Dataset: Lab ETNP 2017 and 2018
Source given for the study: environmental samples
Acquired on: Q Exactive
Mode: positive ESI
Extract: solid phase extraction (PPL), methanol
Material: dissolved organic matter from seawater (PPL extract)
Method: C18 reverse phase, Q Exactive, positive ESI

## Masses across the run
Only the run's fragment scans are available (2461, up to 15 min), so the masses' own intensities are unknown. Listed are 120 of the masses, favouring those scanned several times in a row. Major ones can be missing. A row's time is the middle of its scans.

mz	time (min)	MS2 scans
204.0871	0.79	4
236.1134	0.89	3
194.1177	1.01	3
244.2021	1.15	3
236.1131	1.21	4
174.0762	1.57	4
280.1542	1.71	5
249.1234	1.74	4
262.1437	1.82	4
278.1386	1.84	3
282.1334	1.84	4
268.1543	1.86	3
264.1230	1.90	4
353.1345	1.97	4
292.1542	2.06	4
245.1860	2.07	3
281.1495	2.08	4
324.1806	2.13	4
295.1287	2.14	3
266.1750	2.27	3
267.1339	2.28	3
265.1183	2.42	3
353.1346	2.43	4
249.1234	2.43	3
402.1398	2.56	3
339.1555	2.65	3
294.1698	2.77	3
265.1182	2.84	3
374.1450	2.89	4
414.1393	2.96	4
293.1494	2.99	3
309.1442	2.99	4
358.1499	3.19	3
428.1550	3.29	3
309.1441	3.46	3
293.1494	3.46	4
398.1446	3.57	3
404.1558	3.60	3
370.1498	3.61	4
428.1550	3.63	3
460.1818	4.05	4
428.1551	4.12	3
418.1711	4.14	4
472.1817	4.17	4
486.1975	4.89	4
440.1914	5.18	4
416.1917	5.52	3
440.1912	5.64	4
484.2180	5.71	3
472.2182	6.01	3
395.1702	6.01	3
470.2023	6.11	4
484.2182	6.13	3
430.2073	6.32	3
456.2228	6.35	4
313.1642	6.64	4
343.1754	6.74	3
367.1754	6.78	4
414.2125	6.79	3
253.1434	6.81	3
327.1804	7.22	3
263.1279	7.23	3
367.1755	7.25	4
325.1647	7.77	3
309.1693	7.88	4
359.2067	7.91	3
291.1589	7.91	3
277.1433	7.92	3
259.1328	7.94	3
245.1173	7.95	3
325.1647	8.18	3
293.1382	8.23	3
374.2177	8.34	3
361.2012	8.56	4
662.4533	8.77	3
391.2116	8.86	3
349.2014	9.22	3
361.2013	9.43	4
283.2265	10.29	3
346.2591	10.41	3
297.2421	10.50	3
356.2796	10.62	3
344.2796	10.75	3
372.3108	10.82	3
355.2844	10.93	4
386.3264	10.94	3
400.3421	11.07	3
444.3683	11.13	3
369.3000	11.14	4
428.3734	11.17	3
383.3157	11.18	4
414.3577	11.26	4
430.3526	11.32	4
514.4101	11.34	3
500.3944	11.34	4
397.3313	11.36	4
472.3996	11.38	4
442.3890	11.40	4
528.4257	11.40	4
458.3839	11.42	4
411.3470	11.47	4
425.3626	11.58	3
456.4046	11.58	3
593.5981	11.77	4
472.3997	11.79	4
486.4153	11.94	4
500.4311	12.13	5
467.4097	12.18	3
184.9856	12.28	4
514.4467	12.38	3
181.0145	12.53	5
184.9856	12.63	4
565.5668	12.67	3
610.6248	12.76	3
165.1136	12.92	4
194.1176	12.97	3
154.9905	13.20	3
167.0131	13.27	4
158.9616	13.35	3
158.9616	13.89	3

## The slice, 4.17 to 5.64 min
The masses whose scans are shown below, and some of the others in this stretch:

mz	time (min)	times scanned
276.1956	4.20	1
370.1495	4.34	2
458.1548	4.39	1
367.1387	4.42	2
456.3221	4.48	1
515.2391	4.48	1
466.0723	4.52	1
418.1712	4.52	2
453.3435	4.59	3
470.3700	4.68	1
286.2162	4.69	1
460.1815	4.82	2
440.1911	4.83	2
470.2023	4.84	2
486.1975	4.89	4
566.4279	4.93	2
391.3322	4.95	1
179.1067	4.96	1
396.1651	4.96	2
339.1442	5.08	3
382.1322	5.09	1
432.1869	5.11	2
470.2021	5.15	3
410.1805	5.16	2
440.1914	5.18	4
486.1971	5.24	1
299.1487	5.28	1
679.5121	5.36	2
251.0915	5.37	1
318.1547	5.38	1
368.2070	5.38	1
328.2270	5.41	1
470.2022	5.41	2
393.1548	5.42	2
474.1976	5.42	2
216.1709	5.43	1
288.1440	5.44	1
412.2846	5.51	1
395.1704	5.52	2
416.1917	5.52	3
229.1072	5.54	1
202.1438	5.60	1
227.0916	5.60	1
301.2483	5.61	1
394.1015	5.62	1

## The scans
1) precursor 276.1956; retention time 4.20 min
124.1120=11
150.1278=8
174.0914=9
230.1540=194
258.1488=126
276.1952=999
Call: C17H26NO2+; most likely C17H25NO2 as [M+H]+. No structure assigned.
Assigned peaks:
  276.1952 = C17H26NO2+ (precursor)
  230.1540 = C15H20NO+
  174.0914 = C11H12NO+
  150.1278 = C10H16N+
  124.1120 = C8H14N+

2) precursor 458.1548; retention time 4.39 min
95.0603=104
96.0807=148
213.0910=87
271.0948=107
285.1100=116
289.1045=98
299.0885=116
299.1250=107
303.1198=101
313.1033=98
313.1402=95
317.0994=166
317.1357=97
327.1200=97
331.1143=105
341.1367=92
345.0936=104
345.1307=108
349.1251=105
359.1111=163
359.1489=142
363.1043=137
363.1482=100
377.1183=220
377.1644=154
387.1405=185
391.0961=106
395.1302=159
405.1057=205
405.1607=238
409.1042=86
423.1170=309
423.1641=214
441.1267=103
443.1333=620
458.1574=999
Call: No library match. No formula scored well. Mass differences fit NH3 to 441.1267, H2O + NH3 to 423.1170, C2H8NO4P to 317.1357. Fragments with one fitting formula: 96.0807 C6H10N+, 95.0603 C5H7N2+.

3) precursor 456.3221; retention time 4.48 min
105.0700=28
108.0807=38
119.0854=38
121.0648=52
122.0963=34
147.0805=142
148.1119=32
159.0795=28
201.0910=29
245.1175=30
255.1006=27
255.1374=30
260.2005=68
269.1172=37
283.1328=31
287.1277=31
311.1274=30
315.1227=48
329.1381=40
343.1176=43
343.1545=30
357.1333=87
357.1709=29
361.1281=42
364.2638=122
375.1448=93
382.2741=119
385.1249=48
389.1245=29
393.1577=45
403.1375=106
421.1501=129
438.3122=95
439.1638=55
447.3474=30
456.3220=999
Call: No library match. No formula scored well. Mass differences fit H2O to 438.3122. Fragments with one fitting formula: 148.1119 C10H14N+, 122.0963 C8H12N+, 121.0648 C8H9O+, 119.0854 C9H11+, 108.0807 C7H10N+, 105.0700 C8H9+.

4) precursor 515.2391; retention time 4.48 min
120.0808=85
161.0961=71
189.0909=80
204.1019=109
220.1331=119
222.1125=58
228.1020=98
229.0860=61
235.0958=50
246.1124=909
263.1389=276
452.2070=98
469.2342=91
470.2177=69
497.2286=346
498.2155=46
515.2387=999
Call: C27H35N2O8+; most likely C27H34N2O8 as [M+H]+. No structure assigned.
Assigned peaks:
  515.2387 = C27H35N2O8+ (precursor)
  497.2286 = C27H33N2O7+
  470.2177 = C26H32NO7+
  469.2342 = C26H33N2O6+
  452.2070 = C26H30NO6+
  263.1389 = C14H19N2O3+
  246.1124 = C14H16NO3+
  235.0958 = C13H15O4+
  229.0860 = C14H13O3+
  228.1020 = C14H14NO2+
  222.1125 = C12H16NO3+
  220.1331 = C13H18NO2+
  204.1019 = C12H14NO2+
  189.0909 = C12H13O2+
  161.0961 = C11H13O+
  120.0808 = C8H10N+

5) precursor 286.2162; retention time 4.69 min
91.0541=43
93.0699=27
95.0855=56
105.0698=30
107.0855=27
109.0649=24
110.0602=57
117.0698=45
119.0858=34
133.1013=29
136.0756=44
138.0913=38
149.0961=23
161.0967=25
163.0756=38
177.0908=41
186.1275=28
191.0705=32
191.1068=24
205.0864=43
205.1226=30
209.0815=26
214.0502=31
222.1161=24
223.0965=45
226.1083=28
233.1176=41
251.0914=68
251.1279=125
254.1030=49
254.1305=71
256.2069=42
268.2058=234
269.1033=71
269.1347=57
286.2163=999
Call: Best ion formula, uncertain: C19H28NO+.

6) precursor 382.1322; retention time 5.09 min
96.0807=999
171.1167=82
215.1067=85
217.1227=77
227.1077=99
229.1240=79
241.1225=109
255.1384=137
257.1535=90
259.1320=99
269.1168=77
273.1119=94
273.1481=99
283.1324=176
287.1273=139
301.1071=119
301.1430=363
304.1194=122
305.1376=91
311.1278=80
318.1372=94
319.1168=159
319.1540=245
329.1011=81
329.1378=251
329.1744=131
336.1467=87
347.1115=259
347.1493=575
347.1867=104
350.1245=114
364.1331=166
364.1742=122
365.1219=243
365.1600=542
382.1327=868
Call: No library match. No formula scored well. Fragments with one fitting formula: 171.1167 C13H15+, 96.0807 C6H10N+.

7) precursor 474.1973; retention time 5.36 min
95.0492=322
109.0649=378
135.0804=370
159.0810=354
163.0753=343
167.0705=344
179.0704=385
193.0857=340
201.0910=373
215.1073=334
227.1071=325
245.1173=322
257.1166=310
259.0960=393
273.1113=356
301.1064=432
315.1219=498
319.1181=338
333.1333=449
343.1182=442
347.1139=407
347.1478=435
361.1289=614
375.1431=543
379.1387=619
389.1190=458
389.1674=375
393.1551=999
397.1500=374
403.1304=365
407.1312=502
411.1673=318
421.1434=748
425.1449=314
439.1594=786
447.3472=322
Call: Composition C21H32NO11+; not identified further.
Assigned peaks:
  439.1594 = C21H27O10+
  425.1449 = C20H25O10+
  397.1500 = C19H25O9+
  393.1551 = C20H25O8+
  389.1674 = C17H27NO9+•
  379.1387 = C19H23O8+
  375.1431 = C20H23O7+
  361.1289 = C19H21O7+
  347.1478 = C19H23O6+
  347.1139 = C18H19O7+
  343.1182 = C19H19O6+
  333.1333 = C18H21O6+
  315.1219 = C18H19O5+
  259.0960 = C15H15O4+
  257.1166 = C16H17O3+
  245.1173 = C15H17O3+
  227.1071 = C15H15O2+
  215.1073 = C14H15O2+
  201.0910 = C13H13O2+
  193.0857 = C11H13O3+
  179.0704 = C10H11O3+
  167.0705 = C9H11O3+
  163.0753 = C10H11O2+
  159.0810 = C11H11O+
  135.0804 = C9H11O+
  109.0649 = C7H9O+
  95.0492 = C6H7O+

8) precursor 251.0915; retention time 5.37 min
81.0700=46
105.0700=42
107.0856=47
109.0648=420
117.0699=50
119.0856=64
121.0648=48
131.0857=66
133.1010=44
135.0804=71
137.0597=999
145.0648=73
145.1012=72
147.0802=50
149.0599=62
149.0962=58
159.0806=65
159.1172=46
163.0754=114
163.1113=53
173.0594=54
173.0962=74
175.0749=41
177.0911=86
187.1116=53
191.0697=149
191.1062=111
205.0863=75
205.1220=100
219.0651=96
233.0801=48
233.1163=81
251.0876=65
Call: Composition C13H15O5+; not identified further.
Assigned peaks:
  233.0801 = C13H13O4+
  219.0651 = C12H11O4+
  205.0863 = C12H13O3+
  191.0697 = C11H11O3+
  177.0911 = C11H13O2+
  175.0749 = C11H11O2+
  173.0962 = C12H13O+
  173.0594 = C11H9O2+
  163.1113 = C11H15O+
  163.0754 = C10H11O2+
  159.0806 = C11H11O+
  149.0962 = C10H13O+
  149.0599 = C9H9O2+
  147.0802 = C10H11O+
  145.1012 = C11H13+
  145.0648 = C10H9O+
  137.0597 = C8H9O2+
  135.0804 = C9H11O+
  133.1010 = C10H13+
  131.0857 = C10H11+
  121.0648 = C8H9O+
  119.0856 = C9H11+
  117.0699 = C9H9+
  109.0648 = C7H9O+
  107.0856 = C8H11+
  105.0700 = C8H9+
  81.0700 = C6H9+

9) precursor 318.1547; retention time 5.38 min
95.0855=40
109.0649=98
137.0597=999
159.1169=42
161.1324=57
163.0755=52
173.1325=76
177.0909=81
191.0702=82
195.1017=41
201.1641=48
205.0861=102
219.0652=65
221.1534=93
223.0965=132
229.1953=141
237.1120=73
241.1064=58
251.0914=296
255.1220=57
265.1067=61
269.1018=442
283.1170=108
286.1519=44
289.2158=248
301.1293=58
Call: C14H24NO7+; most likely C14H20O7 as [M+NH4]+. No structure assigned.
Assigned peaks:
  301.1293 = C14H21O7+
  283.1170 = C14H19O6+
  269.1018 = C13H17O6+
  265.1067 = C14H17O5+
  255.1220 = C13H19O5+
  251.0914 = C13H15O5+
  241.1064 = C12H17O5+
  237.1120 = C13H17O4+
  223.0965 = C12H15O4+
  219.0652 = C12H11O4+
  205.0861 = C12H13O3+
  195.1017 = C11H15O3+
  191.0702 = C11H11O3+
  177.0909 = C11H13O2+
  173.1325 = C13H17+
  163.0755 = C10H11O2+
  161.1324 = C12H17+
  159.1169 = C12H15+
  137.0597 = C8H9O2+
  109.0649 = C7H9O+
  95.0855 = C7H11+
Structure candidates for C14H20O7 [M+NH4]+, most likely first:
  13% COC12CC3OC(C)(C1O)C1(O2)C(C)OC(=O)CC31OC
  87% none of these

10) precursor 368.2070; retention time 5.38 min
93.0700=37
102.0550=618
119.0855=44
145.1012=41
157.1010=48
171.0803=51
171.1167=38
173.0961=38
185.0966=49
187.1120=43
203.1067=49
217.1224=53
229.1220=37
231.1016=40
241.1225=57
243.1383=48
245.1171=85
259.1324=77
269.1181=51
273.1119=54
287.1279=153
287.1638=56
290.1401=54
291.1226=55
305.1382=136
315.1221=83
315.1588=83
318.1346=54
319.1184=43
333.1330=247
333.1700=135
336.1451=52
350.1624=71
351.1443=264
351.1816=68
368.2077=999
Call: Composition C19H30NO6+; not identified further. This scan alone may not settle the call.
Assigned peaks:
  368.2077 = C19H30NO6+ (precursor)
  351.1816 = C19H27O6+
  333.1700 = C19H25O5+
  315.1588 = C19H23O4+
  305.1382 = C17H21O5+
  291.1226 = C16H19O5+
  287.1638 = C18H23O3+
  287.1279 = C17H19O4+
  273.1119 = C16H17O4+
  269.1181 = C17H17O3+
  259.1324 = C16H19O3+
  243.1383 = C16H19O2+
  241.1225 = C16H17O2+
  217.1224 = C14H17O2+
  203.1067 = C13H15O2+
  187.1120 = C13H15O+
  185.0966 = C13H13O+
  173.0961 = C12H13O+
  171.1167 = C13H15+
  171.0803 = C12H11O+
  157.1010 = C12H13+
  145.1012 = C11H13+
  119.0855 = C9H11+
  93.0700 = C7H9+

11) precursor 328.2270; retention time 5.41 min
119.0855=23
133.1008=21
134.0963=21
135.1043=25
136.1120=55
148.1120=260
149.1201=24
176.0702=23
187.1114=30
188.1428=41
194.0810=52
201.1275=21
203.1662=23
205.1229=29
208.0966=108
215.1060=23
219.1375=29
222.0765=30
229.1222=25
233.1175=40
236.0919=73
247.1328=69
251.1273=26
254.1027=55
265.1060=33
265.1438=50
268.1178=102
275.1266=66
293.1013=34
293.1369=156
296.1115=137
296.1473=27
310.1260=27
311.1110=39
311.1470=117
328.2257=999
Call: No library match. No formula scored well. Fragments with one fitting formula: 148.1120 C10H14N+, 136.1120 C9H14N+, 134.0963 C9H12N+, 133.1008 C10H13+, 119.0855 C9H11+.

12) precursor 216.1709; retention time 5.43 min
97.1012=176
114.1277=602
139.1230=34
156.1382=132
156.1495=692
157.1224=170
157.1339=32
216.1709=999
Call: Composition C10H22N3O2+; not identified further. Class: Carboxylic acids and derivatives.
Assigned peaks:
  216.1709 = C10H22N3O2+ (precursor)
  157.1339 = C8H17N2O+
  157.1224 = C9H17O2+
  156.1495 = C8H18N3+
  156.1382 = C9H18NO+
  139.1230 = C8H15N2+
  114.1277 = C7H16N+
  97.1012 = C7H13+

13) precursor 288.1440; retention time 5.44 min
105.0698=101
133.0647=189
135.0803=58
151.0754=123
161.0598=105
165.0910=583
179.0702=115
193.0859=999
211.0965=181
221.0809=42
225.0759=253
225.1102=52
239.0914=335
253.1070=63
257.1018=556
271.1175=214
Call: C13H22NO6+; most likely C13H18O6 as [M+NH4]+. No structure assigned.
Assigned peaks:
  271.1175 = C13H19O6+
  257.1018 = C12H17O6+
  253.1070 = C13H17O5+
  239.0914 = C12H15O5+
  225.0759 = C11H13O5+
  221.0809 = C12H13O4+
  211.0965 = C11H15O4+
  193.0859 = C11H13O3+
  179.0702 = C10H11O3+
  165.0910 = C10H13O2+
  161.0598 = C10H9O2+
  151.0754 = C9H11O2+
  135.0803 = C9H11O+
  133.0647 = C9H9O+
  105.0698 = C8H9+

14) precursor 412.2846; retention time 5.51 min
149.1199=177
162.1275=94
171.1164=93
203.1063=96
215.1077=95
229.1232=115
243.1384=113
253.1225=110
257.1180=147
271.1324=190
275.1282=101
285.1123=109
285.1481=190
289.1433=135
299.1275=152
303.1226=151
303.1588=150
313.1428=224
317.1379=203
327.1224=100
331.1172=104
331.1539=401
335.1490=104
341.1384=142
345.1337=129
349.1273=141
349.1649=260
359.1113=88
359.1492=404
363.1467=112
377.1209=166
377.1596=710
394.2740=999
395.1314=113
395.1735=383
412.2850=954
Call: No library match. No formula scored well. Mass differences fit H2O to 394.2740. Fragments with one fitting formula: 171.1164 C13H15+, 162.1275 C11H16N+.

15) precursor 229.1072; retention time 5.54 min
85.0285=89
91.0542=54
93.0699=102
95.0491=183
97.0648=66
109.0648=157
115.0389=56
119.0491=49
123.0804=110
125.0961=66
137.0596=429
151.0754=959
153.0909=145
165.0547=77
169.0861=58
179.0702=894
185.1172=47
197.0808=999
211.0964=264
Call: C11H17O5+; most likely C11H16O5 as [M+H]+. No structure assigned.
Assigned peaks:
  211.0964 = C11H15O4+
  197.0808 = C10H13O4+
  185.1172 = C10H17O3+
  179.0702 = C10H11O3+
  169.0861 = C9H13O3+
  165.0547 = C9H9O3+
  153.0909 = C9H13O2+
  151.0754 = C9H11O2+
  137.0596 = C8H9O2+
  125.0961 = C8H13O+
  123.0804 = C8H11O+
  119.0491 = C8H7O+
  115.0389 = C5H7O3+
  109.0648 = C7H9O+
  97.0648 = C6H9O+
  95.0491 = C6H7O+
  93.0699 = C7H9+
  91.0542 = C7H7+
  85.0285 = C4H5O2+

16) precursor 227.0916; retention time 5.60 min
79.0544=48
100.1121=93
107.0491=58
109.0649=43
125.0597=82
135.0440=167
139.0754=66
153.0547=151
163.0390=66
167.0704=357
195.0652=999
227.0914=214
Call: C11H15O5+; most likely C11H14O5 as [M+H]+. No structure assigned.
Assigned peaks:
  227.0914 = C11H15O5+ (precursor)
  195.0652 = C10H11O4+
  167.0704 = C9H11O3+
  163.0390 = C9H7O3+
  153.0547 = C8H9O3+
  139.0754 = C8H11O2+
  135.0440 = C8H7O2+
  125.0597 = C7H9O2+
  109.0649 = C7H9O+
  107.0491 = C7H7O+
  79.0544 = C6H7+

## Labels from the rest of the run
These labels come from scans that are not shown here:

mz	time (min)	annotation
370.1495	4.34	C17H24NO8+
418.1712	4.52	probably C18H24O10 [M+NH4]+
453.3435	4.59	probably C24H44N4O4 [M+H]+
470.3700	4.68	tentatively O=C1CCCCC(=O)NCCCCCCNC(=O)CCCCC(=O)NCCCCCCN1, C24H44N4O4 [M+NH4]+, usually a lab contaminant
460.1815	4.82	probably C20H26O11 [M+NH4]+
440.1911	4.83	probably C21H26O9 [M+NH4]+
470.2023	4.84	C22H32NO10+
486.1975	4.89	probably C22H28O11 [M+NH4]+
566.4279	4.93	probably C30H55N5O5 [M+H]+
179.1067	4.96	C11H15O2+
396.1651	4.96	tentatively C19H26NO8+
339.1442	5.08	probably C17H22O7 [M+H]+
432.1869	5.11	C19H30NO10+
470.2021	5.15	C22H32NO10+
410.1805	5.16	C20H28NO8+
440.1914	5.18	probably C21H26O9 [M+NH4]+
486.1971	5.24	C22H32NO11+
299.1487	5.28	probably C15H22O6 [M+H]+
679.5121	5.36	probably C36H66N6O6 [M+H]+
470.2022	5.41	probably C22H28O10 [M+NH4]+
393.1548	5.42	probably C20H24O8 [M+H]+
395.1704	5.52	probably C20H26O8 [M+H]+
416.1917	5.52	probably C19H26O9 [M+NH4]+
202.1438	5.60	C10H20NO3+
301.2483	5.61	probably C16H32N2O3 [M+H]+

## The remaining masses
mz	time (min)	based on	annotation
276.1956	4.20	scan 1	probably C17H25NO2 [M+H]+
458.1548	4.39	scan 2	unknown
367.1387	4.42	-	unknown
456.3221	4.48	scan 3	unknown
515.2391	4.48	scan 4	probably C27H34N2O8 [M+H]+
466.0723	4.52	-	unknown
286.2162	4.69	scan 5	tentatively C19H28NO+
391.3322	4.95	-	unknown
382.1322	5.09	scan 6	unknown
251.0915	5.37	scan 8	C13H15O5+
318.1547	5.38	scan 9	probably C14H20O7 [M+NH4]+
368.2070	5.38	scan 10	probably C19H30NO6+
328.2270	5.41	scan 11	unknown
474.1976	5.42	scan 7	C21H32NO11+
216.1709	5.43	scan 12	C10H22N3O2+
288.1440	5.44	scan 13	probably C13H18O6 [M+NH4]+
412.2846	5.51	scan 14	unknown
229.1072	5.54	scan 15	probably C11H16O5 [M+H]+
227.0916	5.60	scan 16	probably C11H14O5 [M+H]+
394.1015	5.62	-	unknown